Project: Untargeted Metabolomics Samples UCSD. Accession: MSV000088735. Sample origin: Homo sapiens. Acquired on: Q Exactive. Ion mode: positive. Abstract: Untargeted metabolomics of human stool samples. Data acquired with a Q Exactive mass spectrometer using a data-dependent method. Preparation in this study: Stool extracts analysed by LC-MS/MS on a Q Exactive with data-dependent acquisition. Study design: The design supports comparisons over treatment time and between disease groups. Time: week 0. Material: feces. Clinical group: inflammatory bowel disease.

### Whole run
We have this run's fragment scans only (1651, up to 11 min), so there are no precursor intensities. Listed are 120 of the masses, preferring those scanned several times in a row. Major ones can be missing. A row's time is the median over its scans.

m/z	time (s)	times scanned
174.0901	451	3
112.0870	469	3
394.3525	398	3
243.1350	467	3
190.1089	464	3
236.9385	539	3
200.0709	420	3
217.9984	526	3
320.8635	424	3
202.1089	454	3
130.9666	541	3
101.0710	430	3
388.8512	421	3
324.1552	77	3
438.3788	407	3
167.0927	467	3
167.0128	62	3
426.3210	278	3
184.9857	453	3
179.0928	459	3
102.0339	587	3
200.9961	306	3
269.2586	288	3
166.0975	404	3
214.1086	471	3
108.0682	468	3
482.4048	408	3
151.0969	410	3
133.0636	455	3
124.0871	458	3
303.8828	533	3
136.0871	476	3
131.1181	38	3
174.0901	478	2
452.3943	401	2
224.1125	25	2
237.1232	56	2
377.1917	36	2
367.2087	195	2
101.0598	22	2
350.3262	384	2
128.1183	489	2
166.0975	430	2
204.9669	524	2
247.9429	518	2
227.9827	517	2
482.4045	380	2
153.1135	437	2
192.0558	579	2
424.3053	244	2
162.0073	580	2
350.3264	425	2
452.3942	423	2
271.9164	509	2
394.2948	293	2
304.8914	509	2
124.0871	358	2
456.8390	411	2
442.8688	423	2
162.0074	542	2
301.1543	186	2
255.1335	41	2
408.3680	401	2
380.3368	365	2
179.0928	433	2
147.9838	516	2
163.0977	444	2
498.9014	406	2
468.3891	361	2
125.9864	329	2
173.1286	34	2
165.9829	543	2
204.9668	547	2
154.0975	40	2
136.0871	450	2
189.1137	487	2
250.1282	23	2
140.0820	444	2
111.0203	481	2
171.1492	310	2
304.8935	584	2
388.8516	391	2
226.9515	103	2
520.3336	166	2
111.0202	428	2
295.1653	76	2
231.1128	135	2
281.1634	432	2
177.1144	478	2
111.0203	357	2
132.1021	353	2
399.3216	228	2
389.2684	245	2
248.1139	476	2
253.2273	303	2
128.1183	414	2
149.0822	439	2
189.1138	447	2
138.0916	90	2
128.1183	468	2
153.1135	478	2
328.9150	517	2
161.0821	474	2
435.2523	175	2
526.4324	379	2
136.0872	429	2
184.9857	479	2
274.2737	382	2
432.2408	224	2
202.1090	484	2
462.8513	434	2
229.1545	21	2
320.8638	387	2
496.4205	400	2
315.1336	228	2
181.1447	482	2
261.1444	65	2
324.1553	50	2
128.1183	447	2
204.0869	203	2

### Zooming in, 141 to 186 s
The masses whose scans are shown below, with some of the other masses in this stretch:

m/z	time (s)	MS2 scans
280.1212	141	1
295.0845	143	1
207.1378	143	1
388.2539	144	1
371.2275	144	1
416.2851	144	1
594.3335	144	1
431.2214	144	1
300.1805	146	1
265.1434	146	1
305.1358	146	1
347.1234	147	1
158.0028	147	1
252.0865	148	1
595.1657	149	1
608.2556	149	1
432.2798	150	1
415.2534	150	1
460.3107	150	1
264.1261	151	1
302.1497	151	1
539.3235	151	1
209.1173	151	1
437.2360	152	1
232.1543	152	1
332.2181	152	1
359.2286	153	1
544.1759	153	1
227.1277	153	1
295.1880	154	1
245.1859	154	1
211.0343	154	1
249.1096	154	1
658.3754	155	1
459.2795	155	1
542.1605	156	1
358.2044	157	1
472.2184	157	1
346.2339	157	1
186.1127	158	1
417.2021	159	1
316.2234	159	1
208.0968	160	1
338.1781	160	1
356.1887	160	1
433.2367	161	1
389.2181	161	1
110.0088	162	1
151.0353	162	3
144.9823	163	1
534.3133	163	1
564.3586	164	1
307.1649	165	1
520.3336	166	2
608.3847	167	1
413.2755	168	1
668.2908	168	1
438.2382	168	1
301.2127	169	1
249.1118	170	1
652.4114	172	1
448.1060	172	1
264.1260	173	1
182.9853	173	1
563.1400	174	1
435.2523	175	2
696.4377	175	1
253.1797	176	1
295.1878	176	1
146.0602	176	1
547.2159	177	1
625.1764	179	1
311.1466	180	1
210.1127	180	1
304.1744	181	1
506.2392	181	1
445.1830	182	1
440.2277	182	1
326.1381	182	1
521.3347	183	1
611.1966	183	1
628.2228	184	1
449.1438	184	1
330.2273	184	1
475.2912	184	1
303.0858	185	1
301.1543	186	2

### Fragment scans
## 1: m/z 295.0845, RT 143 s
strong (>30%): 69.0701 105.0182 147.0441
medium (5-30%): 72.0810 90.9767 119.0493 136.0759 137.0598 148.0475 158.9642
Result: Low-mass fragments fit 137.0598 C8H9O2+, 136.0759 C8H10NO+, 105.0182 C3H5O4+, 72.0810 C4H10N+, 69.0701 C5H9+.

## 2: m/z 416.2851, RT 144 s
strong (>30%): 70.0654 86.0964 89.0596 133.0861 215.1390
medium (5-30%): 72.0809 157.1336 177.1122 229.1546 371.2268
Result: Mass differences fit C2H7N to 371.2268. Low-mass fragments fit 157.1336 C8H17N2O+, 133.0861 C6H13O3+, 89.0596 C4H9O2+, 86.0964 C5H12N+, 72.0809 C4H10N+, 70.0654 C4H8N+.

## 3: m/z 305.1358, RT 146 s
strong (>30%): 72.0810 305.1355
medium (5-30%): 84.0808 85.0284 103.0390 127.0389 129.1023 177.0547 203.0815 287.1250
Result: Ranked ion formulas (unconfirmed): C13H17N6O3+ 0.89. The first would be C13H16N6O3 as [M+H]+. If C13H17N6O3+: fragment formulas: 287.1250 C13H15N6O2+, 203.0815 C11H11N2O2+, 129.1023 C6H13N2O+, 127.0389 C6H7O3+, 103.0390 C4H7O3+, 85.0284 C4H5O2+, 84.0808 C5H10N+, 72.0810 C4H10N+. Mass differences fit H2O to 287.1250.

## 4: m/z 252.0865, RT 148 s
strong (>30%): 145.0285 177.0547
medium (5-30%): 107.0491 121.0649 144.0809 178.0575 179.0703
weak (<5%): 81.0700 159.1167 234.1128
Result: C12H14NO5+; most likely C12H13NO5 as [M+H]+. No structure assigned. Confidence 0.84.
Peak formulas, by exact mass: 81.0700 C6H9+; 107.0491 C7H7O+; 121.0649 C8H9O+; 144.0809 C10H10N+; 145.0285 C9H5O2+; 177.0547 C10H9O3+ (C2H5NO2 lost); 179.0703 C10H11O3+ (C2H3NO2 lost)
Possible structures for C12H13NO5 [M+H]+ (probability): N-feruloylglycine, COc1cc(C=CC(=O)NCC(=O)O)ccc1O (0.39); Prolipyrone C, CC(=CC(=O)NCC(=O)O)c1ccc(C)c(=O)o1 (0.05); something else (0.56)

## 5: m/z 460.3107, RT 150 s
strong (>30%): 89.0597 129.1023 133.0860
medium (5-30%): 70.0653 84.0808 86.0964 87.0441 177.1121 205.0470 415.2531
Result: C20H46NO10+; most likely C20H42O10 as [M+NH4]+. No structure assigned. Confidence 0.80.
Peak formulas, by exact mass: 87.0441 C4H7O2+; 89.0597 C4H9O2+; 133.0860 C6H13O3+; 177.1121 C8H17O4+; 415.2531 C18H39O10+ (C2H7N lost)

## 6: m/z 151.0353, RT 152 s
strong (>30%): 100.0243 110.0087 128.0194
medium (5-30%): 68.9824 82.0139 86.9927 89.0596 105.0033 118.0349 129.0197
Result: Likely magnesium adduct ion: MgC5H7N2O2+. Confidence 0.79.

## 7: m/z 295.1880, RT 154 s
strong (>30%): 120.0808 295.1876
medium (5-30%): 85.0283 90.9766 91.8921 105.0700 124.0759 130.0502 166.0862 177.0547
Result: Low-mass fragments fit 120.0808 C8H10N+, 85.0283 C4H5O2+.

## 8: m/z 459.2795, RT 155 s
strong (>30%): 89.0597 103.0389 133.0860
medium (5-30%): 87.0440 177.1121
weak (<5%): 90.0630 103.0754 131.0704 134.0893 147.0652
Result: Likely decaethylene glycol, OCCOCCOCCOCCOCCOCCOCCOCCOCCOCCO (C20H42O11, [M+H]+). Confidence 0.79. Likely class: Organooxygen compounds.
Peak formulas, by exact mass: 87.0440 C4H7O2+; 89.0597 C4H9O2+ (piece *CCOCCO); 103.0389 C4H7O3+; 133.0860 C6H13O3+ (piece *CCOCCOCCO); 177.1121 C8H17O4+ (piece *CCOCCOCCOCCO)
Possible structures for C20H42O11 [M+H]+ (probability): decaethylene glycol, OCCOCCOCCOCCOCCOCCOCCOCCOCCOCCO (0.79); something else (0.21)

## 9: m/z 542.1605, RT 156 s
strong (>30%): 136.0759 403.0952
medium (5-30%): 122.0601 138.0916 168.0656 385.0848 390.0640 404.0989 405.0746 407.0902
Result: Low-mass fragments fit 168.0656 C8H10NO3+, 138.0916 C8H12NO+, 136.0759 C8H10NO+, 122.0601 C7H8NO+.

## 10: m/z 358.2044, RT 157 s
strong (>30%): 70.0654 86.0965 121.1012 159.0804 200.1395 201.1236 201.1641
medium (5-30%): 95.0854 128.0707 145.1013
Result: Best ion formula, uncertain: C18H32NO4S+. Confidence 0.73.
Peak formulas, by exact mass: 70.0654 C4H8N+; 86.0965 C5H12N+; 95.0854 C7H11+; 121.1012 C9H13+; 128.0707 C6H10NO2+; 145.1013 C11H13+; 159.0804 C11H11O+; 201.1641 C15H21+

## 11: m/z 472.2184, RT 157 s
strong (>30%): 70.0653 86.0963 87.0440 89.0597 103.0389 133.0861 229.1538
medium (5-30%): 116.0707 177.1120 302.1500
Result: Low-mass fragments fit 133.0861 C6H13O3+, 116.0707 C5H10NO2+, 103.0389 C4H7O3+, 89.0597 C4H9O2+, 87.0440 C4H7O2+, 86.0963 C5H12N+, 70.0653 C4H8N+.

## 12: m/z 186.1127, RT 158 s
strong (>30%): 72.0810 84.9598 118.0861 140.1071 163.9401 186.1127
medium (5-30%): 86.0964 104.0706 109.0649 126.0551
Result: C9H16NO3+; most likely C9H15NO3 as [M+H]+. No structure assigned. Confidence 0.81.
Peak formulas, by exact mass: 72.0810 C4H10N+; 86.0964 C5H12N+; 104.0706 C4H10NO2+ (C5H6O lost); 109.0649 C7H9O+ (C2H7NO2 lost); 118.0861 C5H12NO2+ (C4H4O lost); 126.0551 C6H8NO2+ (C3H8O lost); 140.1071 C8H14NO+ (CH2O2 lost); 186.1127 C9H16NO3+ precursor

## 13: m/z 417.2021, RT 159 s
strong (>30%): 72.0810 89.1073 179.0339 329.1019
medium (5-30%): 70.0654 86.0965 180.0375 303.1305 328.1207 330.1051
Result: C22H29N2O6+; most likely C22H28N2O6 as [M+H]+. No structure assigned. Confidence 0.86. Likely class: Phenols. This scan alone may not settle the call.
Peak formulas, by exact mass: 70.0654 C4H8N+; 72.0810 C4H10N+; 86.0965 C5H12N+; 89.1073 C4H13N2+; 179.0339 C9H7O4+; 329.1019 C18H17O6+ (C4H12N2 lost)
Possible structures for C22H28N2O6 [M+H]+ (probability): O=C(CCc1ccc(O)c(O)c1)NCCCCNC(=O)CCc1ccc(O)c(O)c1 (in silico) (0.16); O=C(CCc1ccc(O)cc1O)NCCCCNC(=O)CCc1ccc(O)cc1O (0.04); something else (0.80)

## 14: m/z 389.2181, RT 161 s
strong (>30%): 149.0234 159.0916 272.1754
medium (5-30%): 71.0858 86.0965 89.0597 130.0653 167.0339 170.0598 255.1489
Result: [M+H]+ of C20H28N4O4; a weak lead is CCC(C)C(NC(=O)C(N)Cc1c[nH]c2ccccc12)C(=O)NC(C)C(=O)O or something close to it. Confidence 0.51.
Peak formulas, by exact mass: 71.0858 C5H11+; 86.0965 C5H12N+; 130.0653 C9H8N+; 149.0234 C8H5O3+; 159.0916 C10H11N2+; 167.0339 C8H7O4+; 170.0598 C11H8NO+; 255.1489 C16H19N2O+; 272.1754 C16H22N3O+

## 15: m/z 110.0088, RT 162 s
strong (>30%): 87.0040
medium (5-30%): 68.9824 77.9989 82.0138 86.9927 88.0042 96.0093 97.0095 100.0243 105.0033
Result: Likely magnesium adduct ion: MgC3H4NO2+. Confidence 0.94.

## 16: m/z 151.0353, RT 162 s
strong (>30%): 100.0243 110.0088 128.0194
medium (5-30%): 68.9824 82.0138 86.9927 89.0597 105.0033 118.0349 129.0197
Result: Likely magnesium adduct ion: MgC5H7N2O2+. Confidence 0.79.

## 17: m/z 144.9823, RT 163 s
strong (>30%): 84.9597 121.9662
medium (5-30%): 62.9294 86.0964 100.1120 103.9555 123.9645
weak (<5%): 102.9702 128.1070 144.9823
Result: Likely inorganic or metal-containing ion. Confidence 0.80.

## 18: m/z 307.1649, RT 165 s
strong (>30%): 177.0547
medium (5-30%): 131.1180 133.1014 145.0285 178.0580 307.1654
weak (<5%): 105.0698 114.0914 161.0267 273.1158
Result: Likely COc1cc(C=CC(=O)NCCCCNC(C)=O)ccc1O (C16H22N2O4, [M+H]+). Confidence 0.86.
Peak formulas, by exact mass: 105.0698 C8H9+; 114.0914 C6H12NO+ (piece *CCCCNC(C)=O); 131.1180 C6H15N2O+ (piece *NCCCCNC(C)=O); 133.1014 C10H13+; 145.0285 C9H5O2+; 177.0547 C10H9O3+ feruloyl acylium; 307.1654 C16H23N2O4+ precursor
Possible structures for C16H22N2O4 [M+H]+ (probability): COc1cc(C=CC(=O)NCCCCNC(C)=O)ccc1O (0.86); something else (0.14)

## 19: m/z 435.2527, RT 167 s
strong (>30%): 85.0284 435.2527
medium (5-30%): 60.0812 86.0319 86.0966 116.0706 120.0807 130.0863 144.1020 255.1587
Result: Ranked ion formulas (unconfirmed): C20H39N2O6S+ 0.10. Low-mass fragments fit 144.1020 C7H14NO2+, 130.0863 C6H12NO2+, 120.0807 C8H10N+, 116.0706 C5H10NO2+, 86.0966 C5H12N+, 85.0284 C4H5O2+, 60.0812 C3H10N+.

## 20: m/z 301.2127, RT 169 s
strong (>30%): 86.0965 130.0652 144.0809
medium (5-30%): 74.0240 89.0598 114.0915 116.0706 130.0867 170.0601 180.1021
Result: Ranked ion formulas (unconfirmed): C15H29N2O4+ 0.67. The first would be C15H28N2O4 as [M+H]+. If C15H29N2O4+: fragment formulas: 144.0809 C10H10N+, 130.0867 C6H12NO2+, 130.0652 C9H8N+, 116.0706 C5H10NO2+, 114.0915 C6H12NO+, 86.0965 C5H12N+, 74.0240 C2H4NO2+.

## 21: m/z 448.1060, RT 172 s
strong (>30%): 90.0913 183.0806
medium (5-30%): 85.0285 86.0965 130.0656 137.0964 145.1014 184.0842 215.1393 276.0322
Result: Ranked ion formulas (unconfirmed): C24H19ClN3O4+ 0.08. Low-mass fragments fit 145.1014 C11H13+, 137.0964 C9H13O+, 130.0656 C9H8N+, 90.0913 C4H12NO+, 86.0965 C5H12N+, 85.0285 C4H5O2+.

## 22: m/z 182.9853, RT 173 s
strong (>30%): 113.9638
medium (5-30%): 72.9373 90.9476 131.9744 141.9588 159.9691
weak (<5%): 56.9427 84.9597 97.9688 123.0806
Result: Likely inorganic or metal-containing ion. Confidence 0.80.

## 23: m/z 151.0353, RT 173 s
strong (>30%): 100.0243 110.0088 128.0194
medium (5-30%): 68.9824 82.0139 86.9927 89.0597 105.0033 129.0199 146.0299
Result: Likely magnesium adduct ion: MgC5H7N2O2+. Confidence 0.79.

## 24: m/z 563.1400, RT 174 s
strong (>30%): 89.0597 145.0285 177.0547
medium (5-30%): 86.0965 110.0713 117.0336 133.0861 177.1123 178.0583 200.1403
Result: Low-mass fragments fit 133.0861 C6H13O3+, 110.0713 C5H8N3+, 89.0597 C4H9O2+, 86.0965 C5H12N+.

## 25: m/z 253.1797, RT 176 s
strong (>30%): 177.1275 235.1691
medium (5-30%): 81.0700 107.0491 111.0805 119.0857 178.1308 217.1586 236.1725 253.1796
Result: C15H25O3+; most likely C15H24O3 as [M+H]+. No structure assigned. Confidence 0.98.
Peak formulas, by exact mass: 81.0700 C6H9+; 107.0491 C7H7O+; 111.0805 C7H11O+; 119.0857 C9H11+; 177.1275 C12H17O+ (C3H8O2 lost); 217.1586 C15H21O+ (2 H2O lost); 235.1691 C15H23O2+ (H2O lost); 253.1796 C15H25O3+ precursor

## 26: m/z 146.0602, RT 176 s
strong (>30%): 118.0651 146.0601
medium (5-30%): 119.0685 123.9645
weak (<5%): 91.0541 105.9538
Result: Ion formula C9H8NO+; adduct and structure open. Confidence 1.00.
Peak formulas, by exact mass: 118.0651 C8H8N+ (CO lost); 146.0601 C9H8NO+ precursor

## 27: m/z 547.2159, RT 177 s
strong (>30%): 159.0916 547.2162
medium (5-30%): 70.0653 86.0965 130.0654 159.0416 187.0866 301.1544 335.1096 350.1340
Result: Best ion formula, uncertain: C27H30F3N4O5+. Confidence 0.57.
Peak formulas, by exact mass: 70.0653 C4H8N+; 86.0965 C5H12N+; 159.0916 C10H11N2+; 187.0866 C11H11N2O+; 301.1544 C17H21N2O3+; 350.1340 C25H17FN+; 547.2162 C27H30F3N4O5+ precursor

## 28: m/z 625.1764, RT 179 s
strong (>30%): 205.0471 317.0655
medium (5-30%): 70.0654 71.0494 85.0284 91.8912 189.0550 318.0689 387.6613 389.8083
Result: Best ion formula, uncertain: C28H33O16+. This spectrum alone may not be enough to confirm it. Confidence 0.58.
Peak formulas, by exact mass: 71.0494 C4H7O+; 85.0284 C4H5O2+; 189.0550 C11H9O3+; 317.0655 C16H13O7+

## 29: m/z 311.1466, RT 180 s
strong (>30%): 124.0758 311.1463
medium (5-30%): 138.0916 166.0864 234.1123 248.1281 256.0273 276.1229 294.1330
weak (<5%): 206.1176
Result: Ion formula C14H24NaO6+; adduct and structure open. This ion alone may not settle the call. Some main peaks are unassigned, so the spectrum may be mixed.

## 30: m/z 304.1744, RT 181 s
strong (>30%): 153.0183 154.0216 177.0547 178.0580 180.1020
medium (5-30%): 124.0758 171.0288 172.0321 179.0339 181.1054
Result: Low-mass fragments fit 124.0758 C7H10NO+.

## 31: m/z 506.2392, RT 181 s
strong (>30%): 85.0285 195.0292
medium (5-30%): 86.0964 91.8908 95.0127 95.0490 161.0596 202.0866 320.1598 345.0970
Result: Ranked ion formulas (unconfirmed): C26H36NO9+ 0.25. Low-mass fragments fit 95.0490 C6H7O+, 95.0127 C5H3O2+, 86.0964 C5H12N+, 85.0285 C4H5O2+.

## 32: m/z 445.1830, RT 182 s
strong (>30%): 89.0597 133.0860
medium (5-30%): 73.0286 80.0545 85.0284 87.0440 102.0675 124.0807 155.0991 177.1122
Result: C22H30NaO8+; most likely C22H30O8 as [M+Na]+. No structure assigned. This ion alone may not settle the call. Confidence 0.92.
Peak formulas, by exact mass: 73.0286 C3H5O2+; 85.0284 C4H5O2+; 87.0440 C4H7O2+; 89.0597 C4H9O2+; 133.0860 C6H13O3+; 177.1122 C8H17O4+

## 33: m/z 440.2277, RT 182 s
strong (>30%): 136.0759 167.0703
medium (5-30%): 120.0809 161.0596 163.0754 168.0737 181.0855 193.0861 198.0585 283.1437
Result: Comes out with scan 32, and together they fit one molecule, C22H30O8, as [M+Na]+ there and [M+NH4]+ here. The ion is then C22H34NO8+.
Peak formulas, by exact mass: 161.0596 C10H9O2+; 163.0754 C10H11O2+; 167.0703 C9H11O3+; 181.0855 C10H13O3+; 193.0861 C11H13O3+

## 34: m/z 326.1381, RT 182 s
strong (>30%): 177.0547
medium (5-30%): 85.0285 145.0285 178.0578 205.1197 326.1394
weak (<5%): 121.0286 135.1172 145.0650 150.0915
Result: Ion formula C19H20NO4+; adduct and structure open. Confidence 0.99.
Peak formulas, by exact mass: 85.0285 C4H5O2+; 145.0285 C9H5O2+; 150.0915 C9H12NO+; 177.0547 C10H9O3+; 326.1394 C19H20NO4+ precursor

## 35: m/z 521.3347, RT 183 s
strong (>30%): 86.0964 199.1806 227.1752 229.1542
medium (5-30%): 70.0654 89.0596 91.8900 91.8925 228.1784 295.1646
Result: C27H45N4O6+; most likely C27H44N4O6 as [M+H]+. No structure assigned. This scan alone may not settle the call. Confidence 0.75.
Peak formulas, by exact mass: 70.0654 C4H8N+; 86.0964 C5H12N+; 199.1806 C11H23N2O+; 227.1752 C12H23N2O2+; 229.1542 C11H21N2O3+; 295.1646 C15H23N2O4+

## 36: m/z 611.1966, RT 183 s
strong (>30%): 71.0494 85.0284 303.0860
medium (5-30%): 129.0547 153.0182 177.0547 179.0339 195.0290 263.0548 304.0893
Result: [M+H]+ of Hesperidin (C28H34O15); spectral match. COc1ccc(C2CC(=O)c3c(O)cc(OC4OC(COC5OC(C)C(O)C(O)C5O)C(O)C(O)C4O)cc3O2)cc1O The isomer Neohesperidin (COc1ccc(C2CC(=O)c3c(O)cc(OC4OC(CO)C(O)C(O)C4OC4OC(C)C(O)C(O)C4O)cc3O2)cc1O) fits about as well.
Peak formulas, by exact mass: 71.0494 C4H7O+; 85.0284 C4H5O2+; 129.0547 C6H9O3+; 153.0182 C7H5O4+; 177.0547 C10H9O3+; 179.0339 C9H7O4+; 195.0290 C9H7O5+; 263.0548 C13H11O6+; 303.0860 C16H15O6+

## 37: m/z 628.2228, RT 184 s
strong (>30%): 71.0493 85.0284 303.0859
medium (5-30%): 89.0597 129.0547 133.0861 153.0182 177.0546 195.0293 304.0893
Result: Elutes with scan 36, and together they fit one molecule, C28H34O15, as [M+H]+ there and [M+NH4]+ here. Level 3: C28H34O15 | [M+NH4]+ | Hesperidin or isomer | COc1ccc(C2CC(=O)c3c(O)cc(OC4OC(COC5OC(C)C(O)C(O)C5O)C(O)C(O)C4O)cc3O2)cc1O.
Peak formulas, by exact mass: 71.0493 C4H7O+; 85.0284 C4H5O2+; 129.0547 C6H9O3+; 153.0182 C7H5O4+; 177.0546 C10H9O3+; 195.0293 C9H7O5+; 303.0859 C16H15O6+

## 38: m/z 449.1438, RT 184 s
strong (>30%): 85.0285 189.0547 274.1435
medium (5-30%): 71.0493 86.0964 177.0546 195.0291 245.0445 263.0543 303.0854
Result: Mass differences fit C6H10O4 to 303.0854. Low-mass fragments fit 86.0964 C5H12N+, 85.0285 C4H5O2+, 71.0493 C4H7O+.

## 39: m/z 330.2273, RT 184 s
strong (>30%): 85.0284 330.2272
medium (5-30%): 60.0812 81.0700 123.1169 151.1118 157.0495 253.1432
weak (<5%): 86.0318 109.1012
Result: Fragments are those of a acylcarnitine. Mass fits CAR 10:1;O, C17H31NO5, as [M+H]+.
Peak formulas, by exact mass: 60.0812 C3H10N+; 81.0700 C6H9+; 85.0284 C4H5O2+; 109.1012 C8H13+; 123.1169 C9H15+; 151.1118 C10H15O+; 157.0495 C7H9O4+; 253.1432 C14H21O4+; 330.2272 C17H32NO5+ precursor

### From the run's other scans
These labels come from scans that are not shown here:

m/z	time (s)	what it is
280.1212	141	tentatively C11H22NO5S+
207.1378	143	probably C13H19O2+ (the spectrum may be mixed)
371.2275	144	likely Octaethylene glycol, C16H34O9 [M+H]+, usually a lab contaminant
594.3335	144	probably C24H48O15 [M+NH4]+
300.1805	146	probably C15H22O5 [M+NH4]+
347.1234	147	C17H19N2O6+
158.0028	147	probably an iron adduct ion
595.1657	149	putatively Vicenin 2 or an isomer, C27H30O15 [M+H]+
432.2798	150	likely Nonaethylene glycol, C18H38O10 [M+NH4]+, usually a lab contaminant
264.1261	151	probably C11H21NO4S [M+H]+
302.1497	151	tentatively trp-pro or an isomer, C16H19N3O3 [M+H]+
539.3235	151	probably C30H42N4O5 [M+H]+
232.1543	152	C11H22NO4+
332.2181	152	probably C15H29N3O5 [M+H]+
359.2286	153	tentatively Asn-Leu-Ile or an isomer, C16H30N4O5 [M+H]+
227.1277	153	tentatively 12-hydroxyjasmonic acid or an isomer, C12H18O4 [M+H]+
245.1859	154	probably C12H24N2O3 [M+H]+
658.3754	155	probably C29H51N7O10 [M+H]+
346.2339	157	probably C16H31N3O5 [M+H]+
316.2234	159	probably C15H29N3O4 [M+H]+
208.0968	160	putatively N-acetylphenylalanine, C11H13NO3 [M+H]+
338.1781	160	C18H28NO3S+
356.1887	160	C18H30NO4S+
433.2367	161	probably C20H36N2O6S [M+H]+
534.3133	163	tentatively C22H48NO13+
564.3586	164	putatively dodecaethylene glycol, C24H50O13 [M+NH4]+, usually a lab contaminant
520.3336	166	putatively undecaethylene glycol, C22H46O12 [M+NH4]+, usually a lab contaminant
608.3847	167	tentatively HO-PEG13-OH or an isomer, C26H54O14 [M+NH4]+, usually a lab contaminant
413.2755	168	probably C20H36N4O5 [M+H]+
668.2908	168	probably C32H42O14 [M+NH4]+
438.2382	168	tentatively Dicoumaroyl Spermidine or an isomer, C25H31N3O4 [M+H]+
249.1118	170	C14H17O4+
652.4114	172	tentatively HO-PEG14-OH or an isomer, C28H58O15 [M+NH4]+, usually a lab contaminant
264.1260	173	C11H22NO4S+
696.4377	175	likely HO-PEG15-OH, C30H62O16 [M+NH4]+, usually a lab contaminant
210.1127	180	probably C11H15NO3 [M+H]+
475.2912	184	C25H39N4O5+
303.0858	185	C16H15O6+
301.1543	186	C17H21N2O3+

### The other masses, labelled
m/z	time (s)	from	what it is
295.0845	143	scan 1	unassigned
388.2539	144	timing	probably [M+NH4]+ of the molecule that gives 371.2275 (likely Octaethylene glycol), usually a lab contaminant
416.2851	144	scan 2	unassigned
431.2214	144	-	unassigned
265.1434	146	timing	probably [M+H-H2O]+ of the molecule that gives 300.1805 (C15H22O5)
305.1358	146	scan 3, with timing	probably [M+Na]+ of the molecule that gives 300.1805 (C15H22O5)
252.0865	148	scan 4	probably C12H13NO5 [M+H]+
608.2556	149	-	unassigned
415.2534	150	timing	probably [M+H]+ of the molecule that gives 432.2798 (likely Nonaethylene glycol), usually a lab contaminant
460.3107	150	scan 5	probably C20H42O10 [M+NH4]+
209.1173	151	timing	probably [M+H-H2O]+ of the molecule that gives 227.1277 (tentatively 12-hydroxyjasmonic acid or an isomer)
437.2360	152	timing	probably [M+Na]+ of the molecule that gives 432.2798 (likely Nonaethylene glycol), usually a lab contaminant
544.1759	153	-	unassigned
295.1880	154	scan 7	unassigned
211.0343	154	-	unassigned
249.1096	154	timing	probably [M+Na]+ of the molecule that gives 227.1277 (tentatively 12-hydroxyjasmonic acid or an isomer)
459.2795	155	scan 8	likely decaethylene glycol, C20H42O11 [M+H]+, usually a lab contaminant
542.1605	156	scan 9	unassigned
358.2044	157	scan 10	tentatively C18H32NO4S+
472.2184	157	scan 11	unassigned
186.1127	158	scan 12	probably C9H15NO3 [M+H]+
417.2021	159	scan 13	probably C22H28N2O6 [M+H]+
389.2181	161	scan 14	tentatively CCC(C)C(NC(=O)C(N)Cc1c[nH]c2ccccc12)C(=O)NC(C)C(=O)O or an isomer, C20H28N4O4 [M+H]+
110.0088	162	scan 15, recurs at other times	probably a magnesium adduct ion (perhaps background, or a peak's tail)
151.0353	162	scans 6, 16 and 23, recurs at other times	probably a magnesium adduct ion (perhaps background, or a peak's tail)
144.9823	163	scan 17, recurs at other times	probably an inorganic or metal-containing ion (perhaps background, or a peak's tail)
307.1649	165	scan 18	likely COc1cc(C=CC(=O)NCCCCNC(C)=O)ccc1O, C16H22N2O4 [M+H]+
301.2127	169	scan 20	unassigned
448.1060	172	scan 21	unassigned
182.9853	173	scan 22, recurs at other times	probably an inorganic or metal-containing ion (perhaps background, or a peak's tail)
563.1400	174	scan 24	unassigned
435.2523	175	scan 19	unassigned
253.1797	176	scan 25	probably C15H24O3 [M+H]+
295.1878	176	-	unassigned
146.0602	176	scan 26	C9H8NO+
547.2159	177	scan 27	tentatively C27H30F3N4O5+
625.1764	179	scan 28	tentatively C28H33O16+
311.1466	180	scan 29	probably C14H24NaO6+ (the spectrum may be mixed)
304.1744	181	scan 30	unassigned
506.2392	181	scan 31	unassigned
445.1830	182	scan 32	probably C22H30O8 [M+Na]+
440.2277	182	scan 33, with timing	probably [M+NH4]+ of the molecule that gives 445.1830 (C22H30O8)
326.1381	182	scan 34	C19H20NO4+
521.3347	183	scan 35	probably C27H44N4O6 [M+H]+
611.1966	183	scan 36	putatively Hesperidin or an isomer, C28H34O15 [M+H]+
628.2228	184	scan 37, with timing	probably [M+NH4]+ of the molecule that gives 611.1966 (putatively Hesperidin or an isomer)
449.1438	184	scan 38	unassigned
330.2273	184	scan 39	CAR 10:1;O, C17H31NO5 [M+H]+

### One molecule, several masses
- At 144 s, 2 masses probably come from one molecule, likely Octaethylene glycol (C16H34O9), usually a lab contaminant: 371.2275 [M+H]+ and 388.2539 [M+NH4]+.
- At 146 s, 3 masses probably come from one molecule, C15H22O5: 300.1805 [M+NH4]+, 305.1358 [M+Na]+ and 265.1434 [M+H-H2O]+.
- At 150 s, 3 masses probably come from one molecule, likely Nonaethylene glycol (C18H38O10), usually a lab contaminant: 432.2798 [M+NH4]+, 415.2534 [M+H]+ and 437.2360 [M+Na]+.
- At 153 s, 3 masses probably come from one molecule, tentatively 12-hydroxyjasmonic acid or an isomer (C12H18O4): 227.1277 [M+H]+, 249.1096 [M+Na]+ and 209.1173 [M+H-H2O]+.
- At 182 s, 2 masses probably come from one molecule, C22H30O8: 445.1830 [M+Na]+ and 440.2277 [M+NH4]+.
- At 183 s, 2 masses probably come from one molecule, putatively Hesperidin or an isomer (C28H34O15): 611.1966 [M+H]+ and 628.2228 [M+NH4]+.